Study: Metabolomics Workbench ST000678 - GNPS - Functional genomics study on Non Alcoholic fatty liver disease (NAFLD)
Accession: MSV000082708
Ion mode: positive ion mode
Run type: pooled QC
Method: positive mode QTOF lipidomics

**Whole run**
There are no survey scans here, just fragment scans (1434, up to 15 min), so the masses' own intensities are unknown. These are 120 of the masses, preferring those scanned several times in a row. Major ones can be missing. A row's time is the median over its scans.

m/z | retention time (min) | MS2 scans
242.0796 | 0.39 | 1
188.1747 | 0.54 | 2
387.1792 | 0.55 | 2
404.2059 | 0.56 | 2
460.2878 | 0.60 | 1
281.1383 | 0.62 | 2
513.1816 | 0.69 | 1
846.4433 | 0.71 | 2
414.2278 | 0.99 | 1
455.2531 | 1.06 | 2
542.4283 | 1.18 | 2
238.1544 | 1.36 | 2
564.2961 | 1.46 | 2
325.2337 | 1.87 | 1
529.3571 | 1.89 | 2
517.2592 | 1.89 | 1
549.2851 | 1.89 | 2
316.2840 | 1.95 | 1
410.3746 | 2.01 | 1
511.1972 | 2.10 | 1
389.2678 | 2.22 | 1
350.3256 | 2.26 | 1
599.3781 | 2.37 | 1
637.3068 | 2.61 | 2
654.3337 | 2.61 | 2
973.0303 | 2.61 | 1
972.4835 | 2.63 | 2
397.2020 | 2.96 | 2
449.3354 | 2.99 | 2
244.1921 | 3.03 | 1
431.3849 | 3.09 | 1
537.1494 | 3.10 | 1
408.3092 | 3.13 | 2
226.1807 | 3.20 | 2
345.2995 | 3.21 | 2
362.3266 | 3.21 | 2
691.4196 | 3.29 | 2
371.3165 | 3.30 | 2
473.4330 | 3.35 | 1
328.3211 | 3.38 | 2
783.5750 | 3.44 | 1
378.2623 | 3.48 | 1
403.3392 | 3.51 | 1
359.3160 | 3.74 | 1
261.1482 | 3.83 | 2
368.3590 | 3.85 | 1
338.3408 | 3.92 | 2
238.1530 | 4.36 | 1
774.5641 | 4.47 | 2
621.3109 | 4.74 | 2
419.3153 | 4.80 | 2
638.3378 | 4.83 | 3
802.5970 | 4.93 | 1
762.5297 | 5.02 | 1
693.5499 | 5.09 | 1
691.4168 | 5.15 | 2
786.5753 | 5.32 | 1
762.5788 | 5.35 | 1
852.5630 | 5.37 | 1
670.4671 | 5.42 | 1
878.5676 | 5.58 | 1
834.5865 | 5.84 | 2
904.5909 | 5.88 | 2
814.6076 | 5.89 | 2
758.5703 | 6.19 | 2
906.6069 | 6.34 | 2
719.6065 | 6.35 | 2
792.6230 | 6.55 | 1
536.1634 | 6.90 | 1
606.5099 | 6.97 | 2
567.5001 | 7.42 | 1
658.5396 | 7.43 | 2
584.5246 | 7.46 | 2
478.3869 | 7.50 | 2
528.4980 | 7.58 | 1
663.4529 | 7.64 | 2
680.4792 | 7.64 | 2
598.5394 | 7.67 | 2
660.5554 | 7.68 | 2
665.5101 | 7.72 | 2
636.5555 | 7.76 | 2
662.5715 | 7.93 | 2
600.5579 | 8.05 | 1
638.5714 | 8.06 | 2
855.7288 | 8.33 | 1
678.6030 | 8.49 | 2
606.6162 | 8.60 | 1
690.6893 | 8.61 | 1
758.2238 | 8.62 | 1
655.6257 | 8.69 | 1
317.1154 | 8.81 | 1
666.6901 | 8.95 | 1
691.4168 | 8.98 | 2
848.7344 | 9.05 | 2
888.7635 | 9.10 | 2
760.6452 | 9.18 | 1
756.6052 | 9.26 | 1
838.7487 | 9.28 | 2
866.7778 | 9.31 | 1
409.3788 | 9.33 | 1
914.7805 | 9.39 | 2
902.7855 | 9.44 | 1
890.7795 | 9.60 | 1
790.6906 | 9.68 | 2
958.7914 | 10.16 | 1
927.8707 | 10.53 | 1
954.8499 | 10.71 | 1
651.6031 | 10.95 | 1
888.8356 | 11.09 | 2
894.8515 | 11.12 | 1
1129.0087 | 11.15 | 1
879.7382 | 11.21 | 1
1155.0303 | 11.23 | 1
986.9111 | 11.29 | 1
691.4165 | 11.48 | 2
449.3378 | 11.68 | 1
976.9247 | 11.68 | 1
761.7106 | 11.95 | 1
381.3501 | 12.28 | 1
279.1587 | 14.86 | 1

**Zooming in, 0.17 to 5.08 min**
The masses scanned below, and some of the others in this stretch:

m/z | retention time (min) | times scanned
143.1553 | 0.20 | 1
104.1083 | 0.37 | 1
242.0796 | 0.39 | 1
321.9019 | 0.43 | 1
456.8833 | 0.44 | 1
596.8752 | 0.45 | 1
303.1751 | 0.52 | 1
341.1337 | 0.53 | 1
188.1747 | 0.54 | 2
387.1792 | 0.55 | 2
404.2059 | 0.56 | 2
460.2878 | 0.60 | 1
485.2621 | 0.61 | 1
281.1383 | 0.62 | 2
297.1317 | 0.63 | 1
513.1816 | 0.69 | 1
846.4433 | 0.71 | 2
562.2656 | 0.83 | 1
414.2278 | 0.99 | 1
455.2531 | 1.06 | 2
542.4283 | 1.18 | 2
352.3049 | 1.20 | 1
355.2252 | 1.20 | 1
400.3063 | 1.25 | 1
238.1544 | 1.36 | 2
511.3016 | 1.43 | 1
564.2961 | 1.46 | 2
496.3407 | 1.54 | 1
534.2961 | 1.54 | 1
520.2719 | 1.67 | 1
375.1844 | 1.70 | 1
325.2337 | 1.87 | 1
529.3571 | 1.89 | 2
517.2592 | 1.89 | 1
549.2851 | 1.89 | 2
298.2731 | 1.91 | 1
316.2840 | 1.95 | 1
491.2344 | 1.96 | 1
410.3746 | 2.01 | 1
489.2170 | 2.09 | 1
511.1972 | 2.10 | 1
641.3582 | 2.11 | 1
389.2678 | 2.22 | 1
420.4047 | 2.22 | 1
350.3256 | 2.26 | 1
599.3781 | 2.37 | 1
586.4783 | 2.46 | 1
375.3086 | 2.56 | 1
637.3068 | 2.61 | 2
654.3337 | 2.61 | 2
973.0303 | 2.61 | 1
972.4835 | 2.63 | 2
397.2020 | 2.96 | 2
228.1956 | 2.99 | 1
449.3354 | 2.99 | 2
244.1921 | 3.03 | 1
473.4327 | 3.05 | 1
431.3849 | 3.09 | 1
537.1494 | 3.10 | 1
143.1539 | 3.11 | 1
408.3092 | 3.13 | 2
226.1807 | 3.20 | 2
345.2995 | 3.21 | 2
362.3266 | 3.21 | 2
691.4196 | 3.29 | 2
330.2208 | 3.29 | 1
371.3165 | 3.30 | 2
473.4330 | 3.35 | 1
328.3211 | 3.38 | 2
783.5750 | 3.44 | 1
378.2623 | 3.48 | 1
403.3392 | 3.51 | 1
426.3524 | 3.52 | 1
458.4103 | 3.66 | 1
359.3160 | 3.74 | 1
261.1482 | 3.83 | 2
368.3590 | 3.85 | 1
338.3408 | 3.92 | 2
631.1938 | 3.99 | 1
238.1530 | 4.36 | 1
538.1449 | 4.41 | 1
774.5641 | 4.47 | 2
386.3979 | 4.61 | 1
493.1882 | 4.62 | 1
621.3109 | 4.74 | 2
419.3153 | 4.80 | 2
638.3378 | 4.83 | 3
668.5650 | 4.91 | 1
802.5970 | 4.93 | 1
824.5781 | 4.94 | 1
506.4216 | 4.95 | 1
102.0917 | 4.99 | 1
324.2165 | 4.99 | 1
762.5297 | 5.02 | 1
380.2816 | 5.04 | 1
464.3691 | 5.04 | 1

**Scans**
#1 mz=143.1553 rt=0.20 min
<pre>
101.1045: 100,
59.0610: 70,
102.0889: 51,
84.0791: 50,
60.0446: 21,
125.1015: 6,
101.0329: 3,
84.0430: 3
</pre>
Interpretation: Small ions: 59.0610 C2H7N2+.

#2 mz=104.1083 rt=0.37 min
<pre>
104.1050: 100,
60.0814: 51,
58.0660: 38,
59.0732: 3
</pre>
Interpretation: Neutral losses: C2H6O to 58.0660. Small ions: 60.0814 C3H10N+.

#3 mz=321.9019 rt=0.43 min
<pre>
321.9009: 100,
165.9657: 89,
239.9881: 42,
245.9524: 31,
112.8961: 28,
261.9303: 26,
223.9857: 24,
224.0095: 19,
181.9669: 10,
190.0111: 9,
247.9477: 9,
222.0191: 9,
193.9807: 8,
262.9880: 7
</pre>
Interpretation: Ion formula probably C7H8Cl3NO3PS+.

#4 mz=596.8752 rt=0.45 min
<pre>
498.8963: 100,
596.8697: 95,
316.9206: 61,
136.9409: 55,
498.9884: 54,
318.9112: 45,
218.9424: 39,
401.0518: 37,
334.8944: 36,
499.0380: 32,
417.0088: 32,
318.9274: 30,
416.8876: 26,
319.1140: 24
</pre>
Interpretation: Likely inorganic or metal-containing ion. (p = 0.65)

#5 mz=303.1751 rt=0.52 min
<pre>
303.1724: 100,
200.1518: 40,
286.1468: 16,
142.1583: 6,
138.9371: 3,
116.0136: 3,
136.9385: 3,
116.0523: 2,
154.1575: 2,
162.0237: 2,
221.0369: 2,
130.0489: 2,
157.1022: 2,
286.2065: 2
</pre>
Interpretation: Candidate ion formulas, none certain: C14H27N2O3S+, score 0.52. The first would be C14H26N2O3S as [M+H]+. Assuming C14H27N2O3S+: assigned product ions: 286.1468 C14H24NO3S+, 142.1583 C9H20N+, 130.0489 C5H8NO3+, 116.0523 C5H10NS+.

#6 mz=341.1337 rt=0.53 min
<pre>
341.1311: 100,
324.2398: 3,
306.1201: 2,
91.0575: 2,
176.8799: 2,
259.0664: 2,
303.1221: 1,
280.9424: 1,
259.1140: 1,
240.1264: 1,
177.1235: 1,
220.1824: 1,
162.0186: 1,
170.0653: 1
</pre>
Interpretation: No confident match or formula.

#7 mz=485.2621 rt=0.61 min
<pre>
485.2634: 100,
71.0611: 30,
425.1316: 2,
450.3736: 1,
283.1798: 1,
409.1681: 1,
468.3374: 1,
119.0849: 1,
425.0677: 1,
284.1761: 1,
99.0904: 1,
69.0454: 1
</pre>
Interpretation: Candidate ion formulas, none certain: C31H37N2OS+, score 0.08. Small ions: 71.0611 C3H7N2+.

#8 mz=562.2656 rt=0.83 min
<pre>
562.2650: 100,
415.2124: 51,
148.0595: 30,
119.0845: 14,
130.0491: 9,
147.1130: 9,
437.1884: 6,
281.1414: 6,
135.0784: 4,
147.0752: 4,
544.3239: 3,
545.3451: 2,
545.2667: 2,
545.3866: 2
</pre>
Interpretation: Small ions: 130.0491 C5H8NO3+, 119.0845 C9H11+.

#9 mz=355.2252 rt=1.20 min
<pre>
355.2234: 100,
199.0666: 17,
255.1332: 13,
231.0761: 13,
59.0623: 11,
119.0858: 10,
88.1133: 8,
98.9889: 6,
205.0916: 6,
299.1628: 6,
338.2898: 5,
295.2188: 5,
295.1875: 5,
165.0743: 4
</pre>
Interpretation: Neutral losses: C4H8 to 299.1628. Small ions: 119.0858 C9H11+.

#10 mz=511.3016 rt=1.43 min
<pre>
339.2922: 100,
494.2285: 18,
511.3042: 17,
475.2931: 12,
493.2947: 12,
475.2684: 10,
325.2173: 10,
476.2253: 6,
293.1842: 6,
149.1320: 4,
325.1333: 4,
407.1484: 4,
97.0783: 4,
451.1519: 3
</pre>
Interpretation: Candidate ion formulas, none certain: C30H43N2O3S+, score 0.10.

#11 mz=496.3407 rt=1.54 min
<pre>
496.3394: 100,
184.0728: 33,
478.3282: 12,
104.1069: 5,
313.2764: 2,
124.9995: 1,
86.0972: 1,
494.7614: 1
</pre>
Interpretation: Fragments are those of a lysophosphatidylcholine. Mass fits LPC 16:0, C24H50NO7P, as [M+H]+. The spectrum gives chain length, not branching or attachment site.
Fragment ions:
  496.3394 = C24H51NO7P+ precursor
  478.3282 = C24H49NO6P+ (loss of H2O)
  184.0728 = C5H15NO4P+
  124.9995 = C2H6O4P+
  104.1069 = C5H14NO+

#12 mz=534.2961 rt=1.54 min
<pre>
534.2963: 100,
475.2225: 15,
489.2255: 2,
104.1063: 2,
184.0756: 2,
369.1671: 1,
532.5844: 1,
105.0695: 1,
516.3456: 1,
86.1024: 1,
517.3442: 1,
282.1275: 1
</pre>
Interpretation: Elutes with scan 11, and together they fit one molecule, C24H50NO7P, as [M+H]+ there and [M+K]+ here. So this ion is probably C24H50KNO7P+.
Fragment ions:
  534.2963 = C24H50KNO7P+ precursor
  475.2225 = C21H41KO7P+ (loss of C3H9N)
  184.0756 = C12H10NO+
  105.0695 = C8H9+
  104.1063 = C5H14NO+

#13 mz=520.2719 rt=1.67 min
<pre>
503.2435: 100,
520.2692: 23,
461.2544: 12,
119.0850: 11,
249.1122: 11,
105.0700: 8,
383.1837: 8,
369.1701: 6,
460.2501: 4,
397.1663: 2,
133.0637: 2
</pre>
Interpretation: Ion formula probably C31H38NO6+. (p = 0.58).
Fragment ions:
  520.2692 = C31H38NO6+ precursor
  503.2435 = C31H35O6+ (loss of NH3)
  461.2544 = C29H35NO4+•
  383.1837 = C23H27O5+ (loss of C8H11NO)
  369.1701 = C22H25O5+ (loss of C9H13NO)
  249.1122 = C14H17O4+
  119.0850 = C9H11+
  105.0700 = C8H9+

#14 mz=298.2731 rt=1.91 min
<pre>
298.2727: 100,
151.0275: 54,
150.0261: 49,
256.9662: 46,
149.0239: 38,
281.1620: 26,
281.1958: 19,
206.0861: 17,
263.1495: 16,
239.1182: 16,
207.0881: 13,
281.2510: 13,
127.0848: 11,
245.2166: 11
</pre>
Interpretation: Ion formula probably C18H36NO2+. Some main peaks are unassigned, so the spectrum may be mixed.

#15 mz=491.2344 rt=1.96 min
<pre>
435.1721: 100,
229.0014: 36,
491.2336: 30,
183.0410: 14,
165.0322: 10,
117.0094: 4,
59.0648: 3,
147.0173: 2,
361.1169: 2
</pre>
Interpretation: Ion formula probably C23H41O7P2+.

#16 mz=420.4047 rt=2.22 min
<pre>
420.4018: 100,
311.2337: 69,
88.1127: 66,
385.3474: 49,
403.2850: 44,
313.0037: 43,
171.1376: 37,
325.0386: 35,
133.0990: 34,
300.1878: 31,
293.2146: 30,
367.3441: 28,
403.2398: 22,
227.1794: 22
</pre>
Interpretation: Small ions: 88.1127 C5H14N+.

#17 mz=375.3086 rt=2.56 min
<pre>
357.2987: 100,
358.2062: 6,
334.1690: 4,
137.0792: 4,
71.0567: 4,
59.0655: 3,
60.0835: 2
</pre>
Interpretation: Candidate ion formulas, none certain: C21H43O5+, score 0.76. The first would be C21H42O5 as [M+H]+. Neutral losses: H2O to 357.2987.

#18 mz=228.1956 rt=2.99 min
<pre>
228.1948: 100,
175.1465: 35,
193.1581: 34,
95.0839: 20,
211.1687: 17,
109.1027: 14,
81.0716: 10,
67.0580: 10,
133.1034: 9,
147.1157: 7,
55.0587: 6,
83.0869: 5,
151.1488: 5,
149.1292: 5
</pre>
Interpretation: Ion formula probably C13H26NO2+. This spectrum alone may not be enough to confirm it.

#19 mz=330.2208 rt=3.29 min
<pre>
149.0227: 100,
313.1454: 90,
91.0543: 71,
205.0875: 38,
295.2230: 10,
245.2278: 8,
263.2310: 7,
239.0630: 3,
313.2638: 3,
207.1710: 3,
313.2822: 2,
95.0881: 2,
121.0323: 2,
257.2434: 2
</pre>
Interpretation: Ion formula probably C24H28N+.

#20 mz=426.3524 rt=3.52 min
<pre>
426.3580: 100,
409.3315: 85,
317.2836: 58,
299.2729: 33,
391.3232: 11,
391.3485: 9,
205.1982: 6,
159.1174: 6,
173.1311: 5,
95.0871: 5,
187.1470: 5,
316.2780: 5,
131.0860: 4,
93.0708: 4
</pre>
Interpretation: Small ions: 159.1174 C12H15+, 131.0860 C10H11+.

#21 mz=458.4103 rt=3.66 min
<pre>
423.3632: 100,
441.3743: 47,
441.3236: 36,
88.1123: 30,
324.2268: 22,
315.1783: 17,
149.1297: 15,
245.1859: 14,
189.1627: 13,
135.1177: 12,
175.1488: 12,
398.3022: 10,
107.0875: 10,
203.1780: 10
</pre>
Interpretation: Small ions: 88.1123 C5H14N+.

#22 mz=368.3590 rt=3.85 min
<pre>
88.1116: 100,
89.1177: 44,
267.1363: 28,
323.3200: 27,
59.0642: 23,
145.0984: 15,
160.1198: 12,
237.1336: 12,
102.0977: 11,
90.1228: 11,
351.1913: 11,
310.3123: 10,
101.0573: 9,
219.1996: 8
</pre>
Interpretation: Small ions: 88.1116 C5H14N+.

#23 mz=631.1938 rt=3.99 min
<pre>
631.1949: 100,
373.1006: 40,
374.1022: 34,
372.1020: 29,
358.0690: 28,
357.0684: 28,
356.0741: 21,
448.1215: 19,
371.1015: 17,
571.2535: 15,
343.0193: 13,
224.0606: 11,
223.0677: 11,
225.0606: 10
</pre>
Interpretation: Candidate ion formulas, none certain: C33H31N2O11+, score 0.14.

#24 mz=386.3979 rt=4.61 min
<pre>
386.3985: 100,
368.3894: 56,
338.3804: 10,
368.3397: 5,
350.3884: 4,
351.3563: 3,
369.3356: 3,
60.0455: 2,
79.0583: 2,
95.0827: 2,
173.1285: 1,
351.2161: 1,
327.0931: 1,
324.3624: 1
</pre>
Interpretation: Candidate ion formulas, none certain: C24H52NO2+, score 0.67. The first would be C24H51NO2 as [M+H]+.

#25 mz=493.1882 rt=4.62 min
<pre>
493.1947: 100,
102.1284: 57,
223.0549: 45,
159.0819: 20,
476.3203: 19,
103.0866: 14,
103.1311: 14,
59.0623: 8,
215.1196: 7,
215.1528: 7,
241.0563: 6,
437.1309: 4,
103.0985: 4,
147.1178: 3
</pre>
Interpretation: Small ions: 103.0985 C3H11N4+, 103.0866 C4H11N2O+, 102.1284 C6H16N+.

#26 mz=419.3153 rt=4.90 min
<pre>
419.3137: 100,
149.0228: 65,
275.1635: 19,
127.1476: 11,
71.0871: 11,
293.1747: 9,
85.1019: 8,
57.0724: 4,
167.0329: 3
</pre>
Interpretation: Likely Diisononyl phthalate, CC(C)CCCCCCOC(=O)c1ccccc1C(=O)OCCCCCCC(C)C or a close isomer (C26H42O4, [M+H]+). (p = 0.76). Class: Benzene and substituted derivatives.
Fragment ions:
  419.3137 = C26H43O4+ precursor
  293.1747 = C17H25O4+ (loss of C9H18)
  275.1635 = C17H23O3+ (loss of C9H20O)
  167.0329 = C8H7O4+
  149.0228 = C8H5O3+
  127.1476 = C9H19+
  85.1019 = C6H13+

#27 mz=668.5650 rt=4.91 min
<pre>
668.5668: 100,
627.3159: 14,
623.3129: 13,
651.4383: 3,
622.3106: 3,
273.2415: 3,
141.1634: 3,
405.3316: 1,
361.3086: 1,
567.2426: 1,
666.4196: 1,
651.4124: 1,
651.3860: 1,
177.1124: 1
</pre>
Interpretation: Small ions: 141.1634 C10H21+.

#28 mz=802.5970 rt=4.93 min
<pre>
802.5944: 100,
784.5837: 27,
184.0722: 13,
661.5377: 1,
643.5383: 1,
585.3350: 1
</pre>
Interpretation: Likely formula C44H84NO9P ([M+H]+, ion C44H85NO9P+). (p = 0.80).
Fragment ions:
  802.5944 = C44H85NO9P+ precursor
  784.5837 = C44H83NO8P+ (loss of H2O)
  184.0722 = C5H15NO4P+

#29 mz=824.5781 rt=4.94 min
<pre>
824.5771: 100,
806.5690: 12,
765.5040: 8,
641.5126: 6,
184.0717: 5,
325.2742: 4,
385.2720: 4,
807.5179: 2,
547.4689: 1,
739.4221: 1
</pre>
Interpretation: Comes out with scan 28, and the two masses fit one molecule, C44H84NO9P, as [M+H]+ there and [M+Na]+ here. Probably PC 36:2;O, C44H84NO9P, as [M+Na]+. This ion alone may not settle the call. (p = 0.74).
Fragment ions:
  824.5771 = C44H84NNaO9P+ precursor
  806.5690 = C44H82NNaO8P+ (loss of H2O)
  765.5040 = C41H75NaO9P+ (loss of C3H9N)
  325.2742 = C20H37O3+

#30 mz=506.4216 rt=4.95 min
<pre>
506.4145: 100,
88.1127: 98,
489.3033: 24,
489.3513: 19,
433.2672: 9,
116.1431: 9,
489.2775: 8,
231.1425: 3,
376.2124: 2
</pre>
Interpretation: Candidate ion formulas, none certain: C31H56NO4+, score 0.49. Small ions: 116.1431 C7H18N+, 88.1127 C5H14N+.

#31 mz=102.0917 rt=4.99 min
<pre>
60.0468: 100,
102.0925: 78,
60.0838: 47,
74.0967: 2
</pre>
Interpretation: Ion formula probably C5H12NO+.

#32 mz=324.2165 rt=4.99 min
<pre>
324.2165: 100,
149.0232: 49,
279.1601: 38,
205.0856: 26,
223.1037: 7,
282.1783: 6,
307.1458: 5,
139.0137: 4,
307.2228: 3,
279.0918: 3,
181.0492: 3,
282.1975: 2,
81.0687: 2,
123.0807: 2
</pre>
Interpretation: Ion formula probably C18H30NO4+. This spectrum alone may not be enough to confirm it. (p = 0.59).
Candidates for C18H26O4 [M+NH4]+, with the chance of each:
  Dipentyl phthalate, CCCCCOC(=O)c1ccccc1C(=O)OCCCCC 21%
  not listed 79%
Fragment ions:
  324.2165 = C18H30NO4+ precursor
  279.1601 = C16H23O4+ (loss of C2H7N)
  181.0492 = C9H9O4+ (loss of C9H21N)
  149.0232 = C8H5O3+

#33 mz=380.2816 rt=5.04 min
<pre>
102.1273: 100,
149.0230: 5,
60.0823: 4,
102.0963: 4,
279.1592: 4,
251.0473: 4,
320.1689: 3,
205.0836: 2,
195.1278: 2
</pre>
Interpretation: Candidate ion formulas, none certain: C22H38NO4+, score 0.28. Small ions: 102.1273 C6H16N+.

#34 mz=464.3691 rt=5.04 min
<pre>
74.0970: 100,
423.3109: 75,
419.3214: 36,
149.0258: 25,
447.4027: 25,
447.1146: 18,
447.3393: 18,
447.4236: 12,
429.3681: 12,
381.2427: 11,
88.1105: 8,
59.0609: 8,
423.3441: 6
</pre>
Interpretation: Small ions: 74.0970 C4H12N+, 59.0609 C2H7N2+.

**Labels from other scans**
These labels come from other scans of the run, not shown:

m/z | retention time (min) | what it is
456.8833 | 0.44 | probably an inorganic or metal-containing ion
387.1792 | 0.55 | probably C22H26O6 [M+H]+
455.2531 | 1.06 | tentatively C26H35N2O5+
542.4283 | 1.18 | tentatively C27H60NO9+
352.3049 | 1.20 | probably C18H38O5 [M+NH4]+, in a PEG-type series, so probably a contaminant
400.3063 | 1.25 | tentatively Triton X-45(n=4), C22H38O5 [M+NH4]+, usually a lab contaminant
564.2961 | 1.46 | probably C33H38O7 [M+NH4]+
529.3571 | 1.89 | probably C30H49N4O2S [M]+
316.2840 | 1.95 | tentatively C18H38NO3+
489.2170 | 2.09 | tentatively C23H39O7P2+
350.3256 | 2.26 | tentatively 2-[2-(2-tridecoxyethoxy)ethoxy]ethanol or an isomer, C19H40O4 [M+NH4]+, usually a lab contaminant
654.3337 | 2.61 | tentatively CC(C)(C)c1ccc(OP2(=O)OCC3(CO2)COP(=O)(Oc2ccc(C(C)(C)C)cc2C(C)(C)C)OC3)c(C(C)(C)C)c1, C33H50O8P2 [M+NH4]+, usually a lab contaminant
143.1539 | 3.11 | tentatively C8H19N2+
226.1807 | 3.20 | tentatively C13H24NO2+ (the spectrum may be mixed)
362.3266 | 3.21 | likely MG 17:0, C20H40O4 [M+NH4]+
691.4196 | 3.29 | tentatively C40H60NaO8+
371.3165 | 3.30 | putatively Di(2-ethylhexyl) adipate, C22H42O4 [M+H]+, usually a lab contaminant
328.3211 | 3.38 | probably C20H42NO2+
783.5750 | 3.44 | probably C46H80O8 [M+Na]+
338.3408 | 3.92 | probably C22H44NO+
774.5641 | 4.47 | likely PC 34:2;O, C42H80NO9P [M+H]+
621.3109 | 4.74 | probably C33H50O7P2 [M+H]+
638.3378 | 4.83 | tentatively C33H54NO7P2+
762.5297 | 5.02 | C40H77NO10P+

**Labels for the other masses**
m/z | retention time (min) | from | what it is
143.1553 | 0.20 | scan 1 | unlabelled
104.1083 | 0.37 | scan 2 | unlabelled
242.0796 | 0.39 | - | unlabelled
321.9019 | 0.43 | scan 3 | tentatively C7H8Cl3NO3PS+
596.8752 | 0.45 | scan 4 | probably an inorganic or metal-containing ion
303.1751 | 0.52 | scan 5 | unlabelled
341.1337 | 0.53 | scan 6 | unlabelled
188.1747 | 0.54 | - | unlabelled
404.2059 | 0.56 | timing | probably [M+NH4]+ of the molecule that gives 387.1792 (C22H26O6)
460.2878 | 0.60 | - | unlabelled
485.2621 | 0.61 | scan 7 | unlabelled
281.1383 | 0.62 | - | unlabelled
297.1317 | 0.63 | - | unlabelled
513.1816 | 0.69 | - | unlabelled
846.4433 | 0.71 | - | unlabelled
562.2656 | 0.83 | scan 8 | unlabelled
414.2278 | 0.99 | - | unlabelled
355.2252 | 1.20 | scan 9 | unlabelled
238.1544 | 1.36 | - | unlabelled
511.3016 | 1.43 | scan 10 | unlabelled
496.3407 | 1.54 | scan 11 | LPC 16:0, C24H50NO7P [M+H]+
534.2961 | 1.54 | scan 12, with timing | probably [M+K]+ of the molecule that gives 496.3407 (LPC 16:0)
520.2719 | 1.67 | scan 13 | tentatively C31H38NO6+
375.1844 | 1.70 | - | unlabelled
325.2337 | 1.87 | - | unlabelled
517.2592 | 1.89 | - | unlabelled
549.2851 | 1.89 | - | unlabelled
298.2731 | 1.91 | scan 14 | tentatively C18H36NO2+ (the spectrum may be mixed)
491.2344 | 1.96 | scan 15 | tentatively C23H41O7P2+
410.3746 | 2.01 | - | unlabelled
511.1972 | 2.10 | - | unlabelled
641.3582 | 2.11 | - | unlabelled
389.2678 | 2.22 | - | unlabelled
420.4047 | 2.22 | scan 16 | unlabelled
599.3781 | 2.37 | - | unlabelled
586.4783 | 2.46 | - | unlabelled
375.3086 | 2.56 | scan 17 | unlabelled
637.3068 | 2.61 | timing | probably [M+H]+ of the molecule that gives 654.3337 (C33H50O8P2), usually a lab contaminant
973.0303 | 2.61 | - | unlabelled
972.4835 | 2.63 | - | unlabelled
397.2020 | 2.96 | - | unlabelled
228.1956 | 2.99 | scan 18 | tentatively C13H26NO2+
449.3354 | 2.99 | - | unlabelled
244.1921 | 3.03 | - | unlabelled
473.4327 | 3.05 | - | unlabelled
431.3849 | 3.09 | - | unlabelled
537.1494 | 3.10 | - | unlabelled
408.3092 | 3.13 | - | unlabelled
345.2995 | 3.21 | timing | probably [M+H]+ of the molecule that gives 362.3266 (likely MG 17:0)
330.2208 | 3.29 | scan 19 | tentatively C24H28N+
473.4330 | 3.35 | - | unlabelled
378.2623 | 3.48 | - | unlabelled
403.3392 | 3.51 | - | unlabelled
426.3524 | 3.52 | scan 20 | unlabelled
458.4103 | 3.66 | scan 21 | unlabelled
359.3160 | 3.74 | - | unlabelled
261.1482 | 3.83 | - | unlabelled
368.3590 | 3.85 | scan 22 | unlabelled
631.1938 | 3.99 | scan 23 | unlabelled
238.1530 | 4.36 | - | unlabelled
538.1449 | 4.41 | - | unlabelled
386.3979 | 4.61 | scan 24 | unlabelled
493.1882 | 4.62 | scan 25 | unlabelled
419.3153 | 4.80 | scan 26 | likely Diisononyl phthalate or an isomer, C26H42O4 [M+H]+, usually a lab contaminant
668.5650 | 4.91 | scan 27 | unlabelled
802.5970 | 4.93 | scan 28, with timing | probably [M+H]+ of the molecule that gives 824.5781 (likely PC 36:2;O)
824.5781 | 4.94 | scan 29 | likely PC 36:2;O, C44H84NO9P [M+Na]+
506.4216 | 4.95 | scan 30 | unlabelled
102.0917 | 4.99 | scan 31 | tentatively C5H12NO+
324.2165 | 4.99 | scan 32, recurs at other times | tentatively C18H30NO4+ (perhaps background, or a peak's tail)
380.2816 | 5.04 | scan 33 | unlabelled
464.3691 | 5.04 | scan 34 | unlabelled

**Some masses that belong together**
- At 0.55 min, 2 masses probably come from one molecule, C22H26O6: 387.1792 [M+H]+ and 404.2059 [M+NH4]+.
- At 1.54 min, 2 masses probably come from one molecule, LPC 16:0 (C24H50NO7P): 496.3407 [M+H]+ and 534.2961 [M+K]+.
- At 2.61 min, 2 masses probably come from one molecule, tentatively CC(C)(C)c1ccc(OP2(=O)OCC3(CO2)COP(=O)(Oc2ccc(C(C)(C)C)cc2C(C)(C)C)OC3)c(C(C)(C)C)c1 (C33H50O8P2), usually a lab contaminant: 654.3337 [M+NH4]+ and 637.3068 [M+H]+.
- At 3.21 min, 2 masses probably come from one molecule, likely MG 17:0 (C20H40O4): 362.3266 [M+NH4]+ and 345.2995 [M+H]+.
- At 4.94 min, 2 masses probably come from one molecule, likely PC 36:2;O (C44H84NO9P): 824.5781 [M+Na]+ and 802.5970 [M+H]+.